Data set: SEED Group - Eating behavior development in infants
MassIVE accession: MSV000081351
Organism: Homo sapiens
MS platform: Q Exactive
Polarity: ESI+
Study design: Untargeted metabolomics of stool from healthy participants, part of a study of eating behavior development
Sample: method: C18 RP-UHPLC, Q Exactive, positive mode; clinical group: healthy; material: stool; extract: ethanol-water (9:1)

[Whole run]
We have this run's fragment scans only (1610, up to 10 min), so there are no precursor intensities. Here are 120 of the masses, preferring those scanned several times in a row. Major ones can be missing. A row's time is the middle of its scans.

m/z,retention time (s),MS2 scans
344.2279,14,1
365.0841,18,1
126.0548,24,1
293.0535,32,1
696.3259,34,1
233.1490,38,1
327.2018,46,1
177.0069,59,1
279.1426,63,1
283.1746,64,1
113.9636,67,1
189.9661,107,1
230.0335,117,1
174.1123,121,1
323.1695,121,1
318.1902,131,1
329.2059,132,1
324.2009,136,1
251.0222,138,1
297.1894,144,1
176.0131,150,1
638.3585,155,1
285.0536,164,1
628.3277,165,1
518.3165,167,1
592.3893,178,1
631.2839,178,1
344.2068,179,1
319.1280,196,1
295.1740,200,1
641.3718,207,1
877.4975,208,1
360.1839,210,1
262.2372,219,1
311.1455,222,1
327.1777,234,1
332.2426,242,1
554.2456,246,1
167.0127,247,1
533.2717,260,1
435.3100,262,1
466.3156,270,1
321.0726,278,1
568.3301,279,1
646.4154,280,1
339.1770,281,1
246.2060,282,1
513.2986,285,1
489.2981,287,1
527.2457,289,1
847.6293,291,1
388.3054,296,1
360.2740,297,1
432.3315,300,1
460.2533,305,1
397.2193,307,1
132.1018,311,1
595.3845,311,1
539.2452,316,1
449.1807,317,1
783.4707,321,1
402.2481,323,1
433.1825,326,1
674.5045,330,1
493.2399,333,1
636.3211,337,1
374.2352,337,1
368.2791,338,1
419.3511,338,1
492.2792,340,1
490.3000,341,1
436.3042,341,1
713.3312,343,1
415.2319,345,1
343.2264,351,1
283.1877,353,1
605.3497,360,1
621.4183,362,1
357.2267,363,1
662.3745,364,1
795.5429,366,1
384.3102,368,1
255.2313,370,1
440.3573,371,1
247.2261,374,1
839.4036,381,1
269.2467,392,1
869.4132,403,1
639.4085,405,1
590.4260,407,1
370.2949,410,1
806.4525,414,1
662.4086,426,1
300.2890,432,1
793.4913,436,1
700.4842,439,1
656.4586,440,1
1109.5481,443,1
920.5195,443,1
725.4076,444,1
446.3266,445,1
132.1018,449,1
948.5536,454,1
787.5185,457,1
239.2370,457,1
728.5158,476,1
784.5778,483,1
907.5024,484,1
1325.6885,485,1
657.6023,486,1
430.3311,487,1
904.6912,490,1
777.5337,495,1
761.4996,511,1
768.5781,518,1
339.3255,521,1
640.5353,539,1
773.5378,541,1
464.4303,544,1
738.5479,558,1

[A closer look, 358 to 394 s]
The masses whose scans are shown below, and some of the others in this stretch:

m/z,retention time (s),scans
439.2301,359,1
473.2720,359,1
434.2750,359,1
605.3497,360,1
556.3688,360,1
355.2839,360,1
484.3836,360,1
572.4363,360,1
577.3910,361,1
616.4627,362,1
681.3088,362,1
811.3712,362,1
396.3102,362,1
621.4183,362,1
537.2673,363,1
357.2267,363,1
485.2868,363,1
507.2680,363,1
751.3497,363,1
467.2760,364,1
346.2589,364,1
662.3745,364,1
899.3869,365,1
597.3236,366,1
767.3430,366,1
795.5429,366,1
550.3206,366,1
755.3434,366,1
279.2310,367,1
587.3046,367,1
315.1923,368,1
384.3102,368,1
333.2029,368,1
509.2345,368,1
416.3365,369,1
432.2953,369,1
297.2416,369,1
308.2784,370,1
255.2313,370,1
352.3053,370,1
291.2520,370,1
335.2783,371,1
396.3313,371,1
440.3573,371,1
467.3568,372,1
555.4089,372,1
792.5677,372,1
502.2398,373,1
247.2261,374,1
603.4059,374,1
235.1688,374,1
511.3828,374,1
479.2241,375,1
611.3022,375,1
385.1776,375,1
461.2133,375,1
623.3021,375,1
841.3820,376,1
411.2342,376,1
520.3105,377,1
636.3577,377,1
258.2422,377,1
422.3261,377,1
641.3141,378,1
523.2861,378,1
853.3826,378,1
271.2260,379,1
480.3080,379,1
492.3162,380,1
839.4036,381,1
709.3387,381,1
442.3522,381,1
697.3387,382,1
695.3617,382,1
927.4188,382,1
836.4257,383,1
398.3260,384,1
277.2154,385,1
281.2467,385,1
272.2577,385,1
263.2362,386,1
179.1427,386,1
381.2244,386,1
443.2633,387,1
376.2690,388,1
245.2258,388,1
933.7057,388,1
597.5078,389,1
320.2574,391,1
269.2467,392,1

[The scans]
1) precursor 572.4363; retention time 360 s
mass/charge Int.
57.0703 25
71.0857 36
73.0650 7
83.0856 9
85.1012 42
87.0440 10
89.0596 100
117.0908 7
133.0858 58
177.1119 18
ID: Tentatively CCCCCCCCCCOCCOCCOCCOCCOCCOCCOCCOCCOCCO or a related isomer (C28H58O10, [M+NH4]+). Estimated probability 0.54.
Peaks: m/z 177.1119 C8H17O4+ | m/z 117.0908 C6H13O2+ | m/z 89.0596 C4H9O2+ | m/z 87.0440 C4H7O2+ | m/z 85.1012 C6H13+ | m/z 83.0856 C6H11+ | m/z 73.0650 C4H9O+ | m/z 71.0857 C5H11+ | m/z 57.0703 C4H9+

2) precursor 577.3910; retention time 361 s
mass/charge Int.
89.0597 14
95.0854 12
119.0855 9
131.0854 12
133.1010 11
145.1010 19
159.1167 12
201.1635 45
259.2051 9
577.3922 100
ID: Comes out with scan 1, and together they fit one molecule, C28H58O10, as [M+NH4]+ there and [M+Na]+ here. From this scan alone: By mass alone: 159.1167 C12H15+, 145.1010 C11H13+, 131.0854 C10H11+, 119.0855 C9H11+, 95.0854 C7H11+, 89.0597 C4H9O2+. Often a marker: 89.0597 (polyethylene glycol unit); isomers are possible. Candidate ion formulas, none certain: C30H57O10+ 0.16.

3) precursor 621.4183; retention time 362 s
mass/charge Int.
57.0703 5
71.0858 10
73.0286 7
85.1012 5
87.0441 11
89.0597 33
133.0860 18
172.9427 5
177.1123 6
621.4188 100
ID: Tentatively CCCCCCCCCCOCCOCCOCCOCCOCCOCCOCCOCCOCCOCCO or a related isomer (C30H62O11, [M+Na]+). Estimated probability 0.54.
Peaks: m/z 621.4188 precursor | m/z 177.1123 C8H17O4+ | m/z 89.0597 C4H9O2+ | m/z 87.0441 C4H7O2+ | m/z 85.1012 C6H13+ | m/z 73.0286 C3H5O2+ | m/z 71.0858 C5H11+ | m/z 57.0703 C4H9+

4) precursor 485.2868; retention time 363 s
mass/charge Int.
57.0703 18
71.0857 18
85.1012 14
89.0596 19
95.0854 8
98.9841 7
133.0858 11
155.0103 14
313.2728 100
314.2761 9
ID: A weak lead: LPG 16:0, C22H45O9P, [M+H]+. Estimated probability 0.66.
Peaks: m/z 313.2728 C19H37O3+ | m/z 155.0103 C3H8O5P+ | m/z 98.9841 H4O4P+ | m/z 95.0854 C7H11+ | m/z 89.0596 C4H9O2+ | m/z 85.1012 C6H13+ | m/z 71.0857 C5H11+ | m/z 57.0703 C4H9+

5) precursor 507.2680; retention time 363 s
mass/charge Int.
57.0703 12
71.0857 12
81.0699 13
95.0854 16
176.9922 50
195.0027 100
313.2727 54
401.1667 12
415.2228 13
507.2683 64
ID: Comes out with scan 4, and the two masses fit one molecule, C22H45O9P, as [M+H]+ there and [M+Na]+ here. Probably LPG 16:0, C22H45O9P, as [M+Na]+. Estimated probability 0.89.
Peaks: m/z 507.2683 precursor | m/z 313.2727 C19H37O3+ | m/z 195.0027 C3H9NaO6P+ | m/z 176.9922 C3H7NaO5P+ | m/z 95.0854 C7H11+ | m/z 81.0699 C6H9+ | m/z 71.0857 C5H11+ | m/z 57.0703 C4H9+

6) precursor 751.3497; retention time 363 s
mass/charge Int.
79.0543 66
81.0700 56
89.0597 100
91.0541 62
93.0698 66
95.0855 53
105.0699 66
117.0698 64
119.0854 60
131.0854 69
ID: By mass alone: 131.0854 C10H11+, 119.0854 C9H11+, 117.0698 C9H9+, 105.0699 C8H9+, 95.0855 C7H11+, 93.0698 C7H9+, 91.0541 C7H7+, 89.0597 C4H9O2+, 81.0700 C6H9+, 79.0543 C6H7+. Often a marker: 91.0541 (benzyl or tropylium), 89.0597 (polyethylene glycol unit); isomers are possible. Candidate ion formulas, none certain: C31H60O18P+ 0.28; C38H55O15+ 0.16; C33H55N2O17+ 0.12.

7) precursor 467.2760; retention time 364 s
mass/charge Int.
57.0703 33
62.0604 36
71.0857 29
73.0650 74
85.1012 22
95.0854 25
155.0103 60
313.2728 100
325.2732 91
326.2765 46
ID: Tentative composition C22H44O8P+. A better scan would help confirm this. Estimated probability 0.74.
Peaks: m/z 325.2732 C20H37O3+ | m/z 313.2728 C19H37O3+ | m/z 155.0103 C3H8O5P+ | m/z 95.0854 C7H11+ | m/z 85.1012 C6H13+ | m/z 73.0650 C4H9O+ | m/z 71.0857 C5H11+ | m/z 57.0703 C4H9+

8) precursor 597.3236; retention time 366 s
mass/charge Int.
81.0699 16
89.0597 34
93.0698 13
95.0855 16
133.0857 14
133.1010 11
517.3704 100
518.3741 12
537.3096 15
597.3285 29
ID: By mass alone: 95.0855 C7H11+, 93.0698 C7H9+, 89.0597 C4H9O2+, 81.0699 C6H9+. Often a marker: 89.0597 (polyethylene glycol unit); isomers are possible.

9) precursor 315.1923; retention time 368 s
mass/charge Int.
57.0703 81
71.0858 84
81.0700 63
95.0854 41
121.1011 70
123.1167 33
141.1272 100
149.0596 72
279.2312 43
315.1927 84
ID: Likely formula C18H28O3 ([M+Na]+, ion C18H28NaO3+). Estimated probability 0.71.
Peaks: m/z 315.1927 precursor | m/z 149.0596 C9H9O2+ | m/z 141.1272 C9H17O+ | m/z 123.1167 C9H15+ | m/z 95.0854 C7H11+ | m/z 81.0700 C6H9+ | m/z 71.0858 C5H11+ | m/z 57.0703 C4H9+

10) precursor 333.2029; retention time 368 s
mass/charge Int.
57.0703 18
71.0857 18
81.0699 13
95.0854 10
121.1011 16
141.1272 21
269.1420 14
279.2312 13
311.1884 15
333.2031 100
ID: Tentative composition C18H30NaO4+. This ion alone may not settle the call. Estimated probability 0.71.
Peaks: m/z 333.2031 precursor | m/z 141.1272 C9H17O+ | m/z 95.0854 C7H11+ | m/z 81.0699 C6H9+ | m/z 71.0857 C5H11+ | m/z 57.0703 C4H9+

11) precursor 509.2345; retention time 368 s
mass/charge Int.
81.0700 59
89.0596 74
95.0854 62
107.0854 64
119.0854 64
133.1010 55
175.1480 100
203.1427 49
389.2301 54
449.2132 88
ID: Losses from the precursor: C2H4O2 to 449.2132. By mass alone: 119.0854 C9H11+, 107.0854 C8H11+, 95.0854 C7H11+, 89.0596 C4H9O2+, 81.0700 C6H9+. Often a marker: 89.0596 (polyethylene glycol unit); isomers are possible. Candidate ion formulas, none certain: C21H37N2O12+ 0.25.

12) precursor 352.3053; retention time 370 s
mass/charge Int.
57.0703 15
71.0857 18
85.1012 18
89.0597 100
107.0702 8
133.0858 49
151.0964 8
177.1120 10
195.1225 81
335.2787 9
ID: Likely formula C18H38O5 ([M+NH4]+, ion C18H42NO5+). Estimated probability 0.96.
Structure candidates for C18H38O5 [M+NH4]+, most likely first: 2-[2-[2-(2-decoxyethoxy)ethoxy]ethoxy]ethanol, CCCCCCCCCCOCCOCCOCCOCCO (37%) | 2-[2-[2-[2-(8-methylnonoxy)ethoxy]ethoxy]ethoxy]ethanol, CC(C)CCCCCCCOCCOCCOCCOCCO (5%) | not listed (58%)
Peaks: m/z 335.2787 C18H39O5+ | m/z 195.1225 C8H19O5+ | m/z 151.0964 C6H15O4+ | m/z 107.0702 C4H11O3+ | m/z 85.1012 C6H13+ | m/z 71.0857 C5H11+ | m/z 57.0703 C4H9+

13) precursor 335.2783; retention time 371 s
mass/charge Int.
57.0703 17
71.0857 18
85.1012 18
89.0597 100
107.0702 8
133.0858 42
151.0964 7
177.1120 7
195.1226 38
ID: Elutes with scan 12, and the two masses fit one molecule, C18H38O5, as [M+NH4]+ there and [M+H]+ here. Tentatively 2-[2-[2-(2-decoxyethoxy)ethoxy]ethoxy]ethanol, CCCCCCCCCCOCCOCCOCCOCCO or a related isomer (C18H38O5, [M+H]+). Estimated probability 0.70. Class: Organooxygen compounds.
Peaks: m/z 195.1226 C8H19O5+ | m/z 151.0964 C6H15O4+ | m/z 107.0702 C4H11O3+ | m/z 85.1012 C6H13+ | m/z 71.0857 C5H11+ | m/z 57.0703 C4H9+

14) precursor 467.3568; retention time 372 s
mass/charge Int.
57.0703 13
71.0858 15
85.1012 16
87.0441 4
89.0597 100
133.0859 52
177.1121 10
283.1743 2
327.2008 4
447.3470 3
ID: Likely formula C24H50O8 ([M+H]+, ion C24H51O8+). Estimated probability 0.98. Class: Organooxygen compounds.
Structure candidates for C24H50O8 [M+H]+, most likely first: CCCCCCCCCCOCCOCCOCCOCCOCCOCCOCCO (47%) | not listed (53%)
Peaks: m/z 177.1121 C8H17O4+ | m/z 89.0597 C4H9O2+ | m/z 85.1012 C6H13+ | m/z 71.0858 C5H11+ | m/z 57.0703 C4H9+

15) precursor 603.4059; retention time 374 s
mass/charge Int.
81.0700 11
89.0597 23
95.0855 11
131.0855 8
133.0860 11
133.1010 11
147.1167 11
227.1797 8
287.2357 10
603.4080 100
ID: By mass alone: 147.1167 C11H15+, 131.0855 C10H11+, 95.0855 C7H11+, 89.0597 C4H9O2+, 81.0700 C6H9+. Often a marker: 89.0597 (polyethylene glycol unit); isomers are possible.

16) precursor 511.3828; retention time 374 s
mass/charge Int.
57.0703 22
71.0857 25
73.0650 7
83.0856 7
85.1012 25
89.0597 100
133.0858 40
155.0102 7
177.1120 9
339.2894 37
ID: Likely formula C26H54O9 ([M+H]+, ion C26H55O9+). Estimated probability 0.93.
Structure candidates for C26H54O9 [M+H]+, most likely first: CCCCCCCCCCOCCOCCOCCOCCOCCOCCOCCOCCO (43%) | not listed (57%)
Peaks: m/z 177.1120 C8H17O4+ | m/z 89.0597 C4H9O2+ | m/z 85.1012 C6H13+ | m/z 83.0856 C6H11+ | m/z 73.0650 C4H9O+ | m/z 71.0857 C5H11+ | m/z 57.0703 C4H9+

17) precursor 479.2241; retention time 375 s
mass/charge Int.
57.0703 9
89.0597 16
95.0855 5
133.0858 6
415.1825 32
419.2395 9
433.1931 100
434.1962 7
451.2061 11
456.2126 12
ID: By mass alone: 95.0855 C7H11+, 89.0597 C4H9O2+, 57.0703 C4H9+. Often a marker: 89.0597 (polyethylene glycol unit); isomers are possible.

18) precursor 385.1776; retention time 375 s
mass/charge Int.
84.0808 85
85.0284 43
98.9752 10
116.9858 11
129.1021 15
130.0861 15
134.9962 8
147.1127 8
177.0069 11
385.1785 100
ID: By mass alone: 147.1127 C6H15N2O2+, 130.0861 C6H12NO2+, 85.0284 C4H5O2+, 84.0808 C5H10N+. Often a marker: 84.0808 (lysine or pipecolate immonium); isomers are possible.

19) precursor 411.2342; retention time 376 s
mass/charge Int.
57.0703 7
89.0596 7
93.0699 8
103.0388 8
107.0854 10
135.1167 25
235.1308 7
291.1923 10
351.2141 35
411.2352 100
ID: Likely formula C20H36O7 ([M+Na]+, ion C20H36NaO7+). Estimated probability 0.97.
Peaks: m/z 411.2352 precursor | m/z 351.2141 C18H32NaO5+ | m/z 291.1923 C16H28NaO3+ | m/z 235.1308 C12H20NaO3+ | m/z 135.1167 C10H15+ | m/z 107.0854 C8H11+ | m/z 103.0388 C4H7O3+ | m/z 93.0699 C7H9+ | m/z 89.0596 C4H9O2+ | m/z 57.0703 C4H9+

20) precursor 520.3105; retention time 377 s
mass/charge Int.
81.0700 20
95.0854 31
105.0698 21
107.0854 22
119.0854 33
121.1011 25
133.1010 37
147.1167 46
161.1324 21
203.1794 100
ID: Tentative composition C23H47NNaO10+. This ion alone may not settle the call. Estimated probability 0.59.
Peaks: m/z 203.1794 C15H23+ | m/z 161.1324 C12H17+ | m/z 147.1167 C11H15+ | m/z 119.0854 C9H11+ | m/z 107.0854 C8H11+ | m/z 105.0698 C8H9+ | m/z 95.0854 C7H11+ | m/z 81.0700 C6H9+

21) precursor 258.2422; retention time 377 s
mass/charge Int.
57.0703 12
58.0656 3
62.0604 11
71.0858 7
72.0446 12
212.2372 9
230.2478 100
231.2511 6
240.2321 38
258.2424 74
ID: Likely formula C15H31NO2 ([M+H]+, ion C15H32NO2+). Estimated probability 0.93.
Structure candidates for C15H31NO2 [M+H]+, most likely first: CCCCCCCCCCCCN(C=O)CCO (in silico) (20%) | not listed (80%)
Peaks: m/z 258.2424 precursor | m/z 240.2321 C15H30NO+ | m/z 230.2478 C14H32NO+ | m/z 212.2372 C14H30N+ | m/z 72.0446 C3H6NO+ | m/z 71.0858 C5H11+ | m/z 62.0604 C2H8NO+ | m/z 57.0703 C4H9+

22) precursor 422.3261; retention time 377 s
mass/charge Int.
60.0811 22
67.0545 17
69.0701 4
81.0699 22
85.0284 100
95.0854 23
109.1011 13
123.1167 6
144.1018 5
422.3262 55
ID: CAR 18:3, C25H43NO4, [M+H]+; acylcarnitine by its class-specific fragments.
Peaks: m/z 422.3262 precursor | m/z 144.1018 C7H14NO2+ | m/z 123.1167 C9H15+ | m/z 109.1011 C8H13+ | m/z 95.0854 C7H11+ | m/z 85.0284 C4H5O2+ | m/z 81.0699 C6H9+ | m/z 67.0545 C5H7+ | m/z 60.0811 C3H10N+

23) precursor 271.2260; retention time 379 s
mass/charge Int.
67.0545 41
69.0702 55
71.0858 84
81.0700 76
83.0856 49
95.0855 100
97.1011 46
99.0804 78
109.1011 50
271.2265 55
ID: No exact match. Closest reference: FA 18:2;O ([M+H]+ 297.2424), shifted by -26.0157 (-C2H2). Likely C16H30O3, observed as [M+H]+. Probably C2H2 fewer; the site is not known. The formula is firmer than the structure.
Peaks: m/z 271.2265 precursor | m/z 109.1011 C8H13+ | m/z 99.0804 C6H11O+ | m/z 97.1011 C7H13+ | m/z 95.0855 C7H11+ | m/z 83.0856 C6H11+ | m/z 81.0700 C6H9+ | m/z 71.0858 C5H11+ | m/z 69.0702 C5H9+ | m/z 67.0545 C5H7+

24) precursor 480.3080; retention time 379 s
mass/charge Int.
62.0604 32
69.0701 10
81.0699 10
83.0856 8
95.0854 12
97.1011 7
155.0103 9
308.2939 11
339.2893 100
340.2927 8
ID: Fragments are those of a lysophosphatidylethanolamine. Mass fits LPE 18:1, C23H46NO7P, as [M+H]+. The chain is known only by its carbons and double bonds.
Peaks: m/z 339.2893 C21H39O3+ | m/z 308.2939 C20H38NO+ | m/z 155.0103 C3H8O5P+ | m/z 97.1011 C7H13+ | m/z 95.0854 C7H11+ | m/z 83.0856 C6H11+ | m/z 81.0699 C6H9+ | m/z 69.0701 C5H9+ | m/z 62.0604 C2H8NO+

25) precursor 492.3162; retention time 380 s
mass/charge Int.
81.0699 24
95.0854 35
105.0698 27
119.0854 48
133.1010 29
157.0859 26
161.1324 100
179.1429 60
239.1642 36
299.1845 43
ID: Likely formula C24H42O9 ([M+NH4]+, ion C24H46NO9+). Estimated probability 0.96.
Peaks: m/z 299.1845 C16H27O5+ | m/z 239.1642 C14H23O3+ | m/z 179.1429 C12H19O+ | m/z 161.1324 C12H17+ | m/z 157.0859 C8H13O3+ | m/z 119.0854 C9H11+ | m/z 105.0698 C8H9+ | m/z 95.0854 C7H11+ | m/z 81.0699 C6H9+

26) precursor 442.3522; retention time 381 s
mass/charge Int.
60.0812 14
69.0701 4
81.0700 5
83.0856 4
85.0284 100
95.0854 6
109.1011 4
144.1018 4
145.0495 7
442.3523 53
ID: [M+H]+ of CAR 18:1;O, C25H47NO5 (rule-based lipid annotation).
Peaks: m/z 442.3523 precursor | m/z 145.0495 C6H9O4+ | m/z 144.1018 C7H14NO2+ | m/z 95.0854 C7H11+ | m/z 85.0284 C4H5O2+ | m/z 81.0700 C6H9+ | m/z 60.0812 C3H10N+

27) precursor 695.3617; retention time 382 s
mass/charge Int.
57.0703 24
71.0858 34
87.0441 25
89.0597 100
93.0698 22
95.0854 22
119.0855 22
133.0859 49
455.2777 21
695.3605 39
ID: Tentative composition C34H56NaO13+. This ion alone may not settle the call. Estimated probability 0.71.
Peaks: m/z 695.3605 precursor | m/z 455.2777 C26H40NaO5+ | m/z 119.0855 C9H11+ | m/z 95.0854 C7H11+ | m/z 93.0698 C7H9+ | m/z 89.0597 C4H9O2+ | m/z 87.0441 C4H7O2+ | m/z 71.0858 C5H11+ | m/z 57.0703 C4H9+

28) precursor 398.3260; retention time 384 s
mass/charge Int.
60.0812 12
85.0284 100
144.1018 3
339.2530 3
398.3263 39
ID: Composition C23H44NO4+; not identified further. Estimated probability 1.00.
Peaks: m/z 398.3263 precursor | m/z 85.0284 C4H5O2+ | m/z 60.0812 C3H10N+

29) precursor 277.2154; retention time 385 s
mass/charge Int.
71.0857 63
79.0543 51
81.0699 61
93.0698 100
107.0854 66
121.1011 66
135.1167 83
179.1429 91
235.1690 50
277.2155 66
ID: Composition C18H29O2+; not identified further. Estimated probability 1.00.
Peaks: m/z 277.2155 precursor | m/z 235.1690 C15H23O2+ | m/z 179.1429 C12H19O+ | m/z 135.1167 C10H15+ | m/z 107.0854 C8H11+ | m/z 93.0698 C7H9+ | m/z 81.0699 C6H9+ | m/z 79.0543 C6H7+ | m/z 71.0857 C5H11+

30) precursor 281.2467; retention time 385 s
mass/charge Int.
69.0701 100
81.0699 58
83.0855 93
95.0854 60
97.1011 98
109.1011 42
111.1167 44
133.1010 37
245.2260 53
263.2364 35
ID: Composition C18H33O2+; not identified further. Estimated probability 1.00.
Peaks: m/z 263.2364 C18H31O+ | m/z 245.2260 C18H29+ | m/z 111.1167 C8H15+ | m/z 109.1011 C8H13+ | m/z 97.1011 C7H13+ | m/z 95.0854 C7H11+ | m/z 83.0855 C6H11+ | m/z 81.0699 C6H9+ | m/z 69.0701 C5H9+

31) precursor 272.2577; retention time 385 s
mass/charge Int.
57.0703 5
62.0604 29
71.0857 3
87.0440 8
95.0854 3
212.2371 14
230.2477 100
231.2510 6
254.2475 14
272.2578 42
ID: [M+H]+ of C16H33NO2; probably Myristoyl Ethanolamide, CCCCCCCCCCCCCC(=O)NCCO or a near isomer. Estimated probability 0.71.
Structure candidates for C16H33NO2 [M+H]+, most likely first: Myristoyl Ethanolamide, CCCCCCCCCCCCCC(=O)NCCO (48%) | not listed (52%)
Peaks: m/z 272.2578 precursor | m/z 254.2475 C16H32NO+ | m/z 230.2477 C14H32NO+ | m/z 212.2371 C14H30N+ | m/z 87.0440 C4H7O2+ | m/z 62.0604 C2H8NO+ | m/z 57.0703 C4H9+

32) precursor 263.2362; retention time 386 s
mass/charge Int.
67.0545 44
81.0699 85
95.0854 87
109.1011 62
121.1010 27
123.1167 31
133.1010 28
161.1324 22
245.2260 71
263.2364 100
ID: Composition C18H31O+; not identified further. Estimated probability 1.00.
Peaks: m/z 263.2364 precursor | m/z 245.2260 C18H29+ | m/z 161.1324 C12H17+ | m/z 123.1167 C9H15+ | m/z 109.1011 C8H13+ | m/z 95.0854 C7H11+ | m/z 81.0699 C6H9+ | m/z 67.0545 C5H7+

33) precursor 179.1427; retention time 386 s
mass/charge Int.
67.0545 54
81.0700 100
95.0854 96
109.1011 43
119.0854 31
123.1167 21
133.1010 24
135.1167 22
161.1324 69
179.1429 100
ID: Composition C12H19O+; not identified further. Estimated probability 1.00.
Peaks: m/z 179.1429 precursor | m/z 161.1324 C12H17+ | m/z 135.1167 C10H15+ | m/z 123.1167 C9H15+ | m/z 119.0854 C9H11+ | m/z 109.1011 C8H13+ | m/z 95.0854 C7H11+ | m/z 81.0700 C6H9+ | m/z 67.0545 C5H7+

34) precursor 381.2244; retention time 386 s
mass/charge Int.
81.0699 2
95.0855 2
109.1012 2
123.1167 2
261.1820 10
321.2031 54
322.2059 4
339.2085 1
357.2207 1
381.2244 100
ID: Likely formula C19H34O6 ([M+Na]+, ion C19H34NaO6+). Estimated probability 0.99.
Peaks: m/z 381.2244 precursor | m/z 321.2031 C17H30NaO4+ | m/z 261.1820 C15H26NaO2+ | m/z 95.0855 C7H11+

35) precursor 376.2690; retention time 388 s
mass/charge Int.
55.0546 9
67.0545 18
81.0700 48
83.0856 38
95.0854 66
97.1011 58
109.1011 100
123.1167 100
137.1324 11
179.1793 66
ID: Elutes with scan 34, and the two masses fit one molecule, C19H34O6, as [M+Na]+ there and [M+NH4]+ here. The ion is then C19H38NO6+.
Structure candidates for C19H34O6 [M+NH4]+, most likely first: (8,10-diacetyloxy-5,7,9-trimethyldecyl) acetate, CC(=O)OCCCCC(C)CC(C)C(OC(C)=O)C(C)COC(C)=O (8%) | 2,2-bis(acetyloxymethyl)undecyl acetate, CCCCCCCCCC(COC(C)=O)(COC(C)=O)COC(C)=O (6%) | CCCCCCCCCCC(OC(C)=O)C(COC(C)=O)OC(C)=O (in silico) (3%) | not listed (83%)
Peaks: m/z 179.1793 C13H23+ | m/z 137.1324 C10H17+ | m/z 123.1167 C9H15+ | m/z 109.1011 C8H13+ | m/z 97.1011 C7H13+ | m/z 95.0854 C7H11+ | m/z 83.0856 C6H11+ | m/z 81.0700 C6H9+ | m/z 67.0545 C5H7+ | m/z 55.0546 C4H7+

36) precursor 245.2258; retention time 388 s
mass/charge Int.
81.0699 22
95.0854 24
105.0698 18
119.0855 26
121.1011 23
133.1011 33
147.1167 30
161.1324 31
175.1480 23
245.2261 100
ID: Composition C18H29+; not identified further. Estimated probability 1.00.
Peaks: m/z 245.2261 precursor | m/z 175.1480 C13H19+ | m/z 161.1324 C12H17+ | m/z 147.1167 C11H15+ | m/z 119.0855 C9H11+ | m/z 105.0698 C8H9+ | m/z 95.0854 C7H11+ | m/z 81.0699 C6H9+

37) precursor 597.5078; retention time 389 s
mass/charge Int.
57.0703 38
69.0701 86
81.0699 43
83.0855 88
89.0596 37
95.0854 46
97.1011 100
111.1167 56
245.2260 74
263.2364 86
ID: Composition C36H69O6+; not identified further. Estimated probability 0.92. Class: Fatty Acyls.
Peaks: m/z 263.2364 C18H31O+ | m/z 245.2260 C18H29+ | m/z 111.1167 C8H15+ | m/z 97.1011 C7H13+ | m/z 95.0854 C7H11+ | m/z 83.0855 C6H11+ | m/z 81.0699 C6H9+ | m/z 69.0701 C5H9+ | m/z 57.0703 C4H9+

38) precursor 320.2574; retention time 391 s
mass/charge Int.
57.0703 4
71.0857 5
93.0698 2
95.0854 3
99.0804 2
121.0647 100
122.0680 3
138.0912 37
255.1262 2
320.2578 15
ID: [M+H]+ of C20H33NO2; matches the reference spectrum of CCCCCCCCCCCC(=O)NCCc1ccc(O)cc1. The spectrum does not place double bonds or branches.
Peaks: m/z 320.2578 precursor | m/z 138.0912 C8H12NO+ | m/z 121.0647 C8H9O+ | m/z 95.0854 C7H11+ | m/z 93.0698 C7H9+ | m/z 71.0857 C5H11+ | m/z 57.0703 C4H9+

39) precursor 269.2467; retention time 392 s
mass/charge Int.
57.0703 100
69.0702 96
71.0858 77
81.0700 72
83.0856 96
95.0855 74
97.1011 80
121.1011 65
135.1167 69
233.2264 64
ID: Composition C17H33O2+; not identified further. Estimated probability 1.00. Class: Fatty Acyls.
Structure candidates for C17H34O3 [M+H-H2O]+, most likely first: methyl 7-hydroxyhexadecanoate, CCCCCCCCCC(O)CCCCCC(=O)OC (7%) | methyl 10-hydroxyhexadecanoate, CCCCCCC(O)CCCCCCCCC(=O)OC (7%) | methyl 8-hydroxyhexadecanoate, CCCCCCCCC(O)CCCCCCC(=O)OC (6%) | methyl 6-hydroxyhexadecanoate, CCCCCCCCCCC(O)CCCCC(=O)OC (5%) | methyl 9-hydroxyhexadecanoate, CCCCCCCC(O)CCCCCCCC(=O)OC (3%) | not listed (72%)
Peaks: m/z 233.2264 C17H29+ | m/z 135.1167 C10H15+ | m/z 97.1011 C7H13+ | m/z 95.0855 C7H11+ | m/z 83.0856 C6H11+ | m/z 81.0700 C6H9+ | m/z 71.0858 C5H11+ | m/z 69.0702 C5H9+ | m/z 57.0703 C4H9+

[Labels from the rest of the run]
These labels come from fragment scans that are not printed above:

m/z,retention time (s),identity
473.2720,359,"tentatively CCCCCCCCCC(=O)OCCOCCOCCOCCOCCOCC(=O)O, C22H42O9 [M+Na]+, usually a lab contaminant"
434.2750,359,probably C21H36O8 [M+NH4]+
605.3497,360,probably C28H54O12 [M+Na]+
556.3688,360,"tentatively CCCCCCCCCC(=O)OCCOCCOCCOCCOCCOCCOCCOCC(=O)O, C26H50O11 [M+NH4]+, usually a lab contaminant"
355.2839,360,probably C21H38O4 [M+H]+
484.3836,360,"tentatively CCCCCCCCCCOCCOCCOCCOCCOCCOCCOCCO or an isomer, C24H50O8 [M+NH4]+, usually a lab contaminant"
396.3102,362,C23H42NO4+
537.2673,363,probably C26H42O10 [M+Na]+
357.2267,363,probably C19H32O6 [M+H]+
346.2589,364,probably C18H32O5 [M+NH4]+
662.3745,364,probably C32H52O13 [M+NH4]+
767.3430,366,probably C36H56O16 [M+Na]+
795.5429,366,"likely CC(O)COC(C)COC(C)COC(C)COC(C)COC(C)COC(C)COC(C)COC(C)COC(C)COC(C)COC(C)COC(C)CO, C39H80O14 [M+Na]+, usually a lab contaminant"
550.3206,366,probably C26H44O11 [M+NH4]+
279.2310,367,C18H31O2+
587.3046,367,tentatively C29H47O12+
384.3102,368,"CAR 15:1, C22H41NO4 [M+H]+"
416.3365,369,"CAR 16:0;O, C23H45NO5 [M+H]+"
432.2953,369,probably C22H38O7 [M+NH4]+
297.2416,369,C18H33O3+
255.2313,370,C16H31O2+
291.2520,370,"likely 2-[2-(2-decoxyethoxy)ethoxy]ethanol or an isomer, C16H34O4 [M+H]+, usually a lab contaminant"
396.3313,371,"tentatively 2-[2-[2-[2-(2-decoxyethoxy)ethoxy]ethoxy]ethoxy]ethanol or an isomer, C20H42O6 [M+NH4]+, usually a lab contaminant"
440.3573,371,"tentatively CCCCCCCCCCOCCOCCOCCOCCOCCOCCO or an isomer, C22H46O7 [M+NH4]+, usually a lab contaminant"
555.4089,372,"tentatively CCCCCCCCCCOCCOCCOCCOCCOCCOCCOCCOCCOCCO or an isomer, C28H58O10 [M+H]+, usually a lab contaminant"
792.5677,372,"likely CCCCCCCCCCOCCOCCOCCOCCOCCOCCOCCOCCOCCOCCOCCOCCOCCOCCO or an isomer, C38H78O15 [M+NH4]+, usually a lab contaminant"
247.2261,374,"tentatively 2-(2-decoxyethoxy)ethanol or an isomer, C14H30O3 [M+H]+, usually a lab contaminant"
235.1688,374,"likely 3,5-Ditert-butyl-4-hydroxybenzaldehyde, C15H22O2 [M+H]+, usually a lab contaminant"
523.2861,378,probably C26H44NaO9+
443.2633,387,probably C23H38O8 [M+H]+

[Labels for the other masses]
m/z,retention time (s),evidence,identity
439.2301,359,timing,probably [M+Na]+ of the molecule that gives 434.2750 (C21H36O8)
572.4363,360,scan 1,"tentatively CCCCCCCCCCOCCOCCOCCOCCOCCOCCOCCOCCOCCO or an isomer, C28H58O10 [M+NH4]+, usually a lab contaminant"
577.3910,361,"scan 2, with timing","probably [M+Na]+ of the molecule that gives 572.4363 (tentatively CCCCCCCCCCOCCOCCOCCOCCOCCOCCOCCOCCOCCO or an isomer), usually a lab contaminant"
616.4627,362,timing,"probably [M+NH4]+ of the molecule that gives 621.4183 (tentatively CCCCCCCCCCOCCOCCOCCOCCOCCOCCOCCOCCOCCOCCO or an isomer), usually a lab contaminant"
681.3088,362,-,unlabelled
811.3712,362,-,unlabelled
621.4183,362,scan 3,"tentatively CCCCCCCCCCOCCOCCOCCOCCOCCOCCOCCOCCOCCOCCO or an isomer, C30H62O11 [M+Na]+, usually a lab contaminant"
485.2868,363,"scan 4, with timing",probably [M+H]+ of the molecule that gives 507.2680 (likely LPG 16:0)
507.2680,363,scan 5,"likely LPG 16:0, C22H45O9P [M+Na]+"
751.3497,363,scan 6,unlabelled
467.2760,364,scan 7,tentatively C22H44O8P+
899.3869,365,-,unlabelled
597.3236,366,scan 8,unlabelled
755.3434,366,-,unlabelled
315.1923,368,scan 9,probably C18H28O3 [M+Na]+
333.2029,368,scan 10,tentatively C18H30NaO4+
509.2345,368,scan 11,unlabelled
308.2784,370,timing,"probably [M+NH4]+ of the molecule that gives 291.2520 (likely 2-[2-(2-decoxyethoxy)ethoxy]ethanol or an isomer), usually a lab contaminant"
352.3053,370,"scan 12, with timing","probably [M+NH4]+ of the molecule that gives 335.2783 (C18H38O5), usually a lab contaminant"
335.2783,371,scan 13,"tentatively 2-[2-[2-(2-decoxyethoxy)ethoxy]ethoxy]ethanol or an isomer, C18H38O5 [M+H]+, usually a lab contaminant"
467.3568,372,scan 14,"probably C24H50O8 [M+H]+, in a PEG-type series, so probably a contaminant"
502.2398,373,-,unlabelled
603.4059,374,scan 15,unlabelled
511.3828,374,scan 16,"probably C26H54O9 [M+H]+, in a PEG-type series, so probably a contaminant"
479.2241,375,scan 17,unlabelled
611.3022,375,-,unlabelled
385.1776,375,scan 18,unlabelled
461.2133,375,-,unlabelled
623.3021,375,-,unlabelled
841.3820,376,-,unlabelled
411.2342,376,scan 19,probably C20H36O7 [M+Na]+
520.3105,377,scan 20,tentatively C23H47NNaO10+
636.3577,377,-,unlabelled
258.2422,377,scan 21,probably C15H31NO2 [M+H]+
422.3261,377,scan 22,"CAR 18:3, C25H43NO4 [M+H]+"
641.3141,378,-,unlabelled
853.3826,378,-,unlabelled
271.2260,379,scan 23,probably C16H30O3 [M+H]+
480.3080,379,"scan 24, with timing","LPE 18:1, C23H46NO7P [M+H]+, though it may just be [M+K]+ of the molecule that gives 442.3522 (CAR 18:1;O)"
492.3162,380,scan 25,probably C24H42O9 [M+NH4]+
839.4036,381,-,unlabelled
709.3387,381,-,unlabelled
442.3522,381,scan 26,"CAR 18:1;O, C25H47NO5 [M+H]+"
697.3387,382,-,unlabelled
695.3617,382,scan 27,tentatively C34H56NaO13+
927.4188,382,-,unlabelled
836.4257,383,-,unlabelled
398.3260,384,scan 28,C23H44NO4+
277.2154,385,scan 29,C18H29O2+
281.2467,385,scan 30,C18H33O2+
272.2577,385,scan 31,"likely Myristoyl Ethanolamide or an isomer, C16H33NO2 [M+H]+"
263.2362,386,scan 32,C18H31O+
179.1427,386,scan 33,C12H19O+
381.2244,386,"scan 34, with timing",probably [M+Na]+ of the molecule that gives 376.2690 (C19H34O6)
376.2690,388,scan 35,probably C19H34O6 [M+NH4]+
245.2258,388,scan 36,C18H29+
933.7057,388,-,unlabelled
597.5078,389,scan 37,C36H69O6+
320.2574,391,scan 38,"putatively CCCCCCCCCCCC(=O)NCCc1ccc(O)cc1 or an isomer, C20H33NO2 [M+H]+"
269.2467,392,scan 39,C17H33O2+

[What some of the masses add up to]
- At 359 s, 2 masses probably come from one molecule, C21H36O8: 434.2750 [M+NH4]+ and 439.2301 [M+Na]+.
- At 360 s, 2 masses probably come from one molecule, tentatively CCCCCCCCCCOCCOCCOCCOCCOCCOCCOCCOCCOCCO or an isomer (C28H58O10), usually a lab contaminant: 572.4363 [M+NH4]+ and 577.3910 [M+Na]+.
- At 362 s, 2 masses probably come from one molecule, tentatively CCCCCCCCCCOCCOCCOCCOCCOCCOCCOCCOCCOCCOCCO or an isomer (C30H62O11), usually a lab contaminant: 621.4183 [M+Na]+ and 616.4627 [M+NH4]+.
- At 363 s, 2 masses probably come from one molecule, likely LPG 16:0 (C22H45O9P): 507.2680 [M+Na]+ and 485.2868 [M+H]+.
- At 370 s, 2 masses probably come from one molecule, likely 2-[2-(2-decoxyethoxy)ethoxy]ethanol or an isomer (C16H34O4), usually a lab contaminant: 291.2520 [M+H]+ and 308.2784 [M+NH4]+.
- At 371 s, 2 masses probably come from one molecule, tentatively 2-[2-[2-(2-decoxyethoxy)ethoxy]ethoxy]ethanol or an isomer (C18H38O5), usually a lab contaminant: 335.2783 [M+H]+ and 352.3053 [M+NH4]+.
- At 388 s, 2 masses probably come from one molecule, C19H34O6: 376.2690 [M+NH4]+ and 381.2244 [M+Na]+.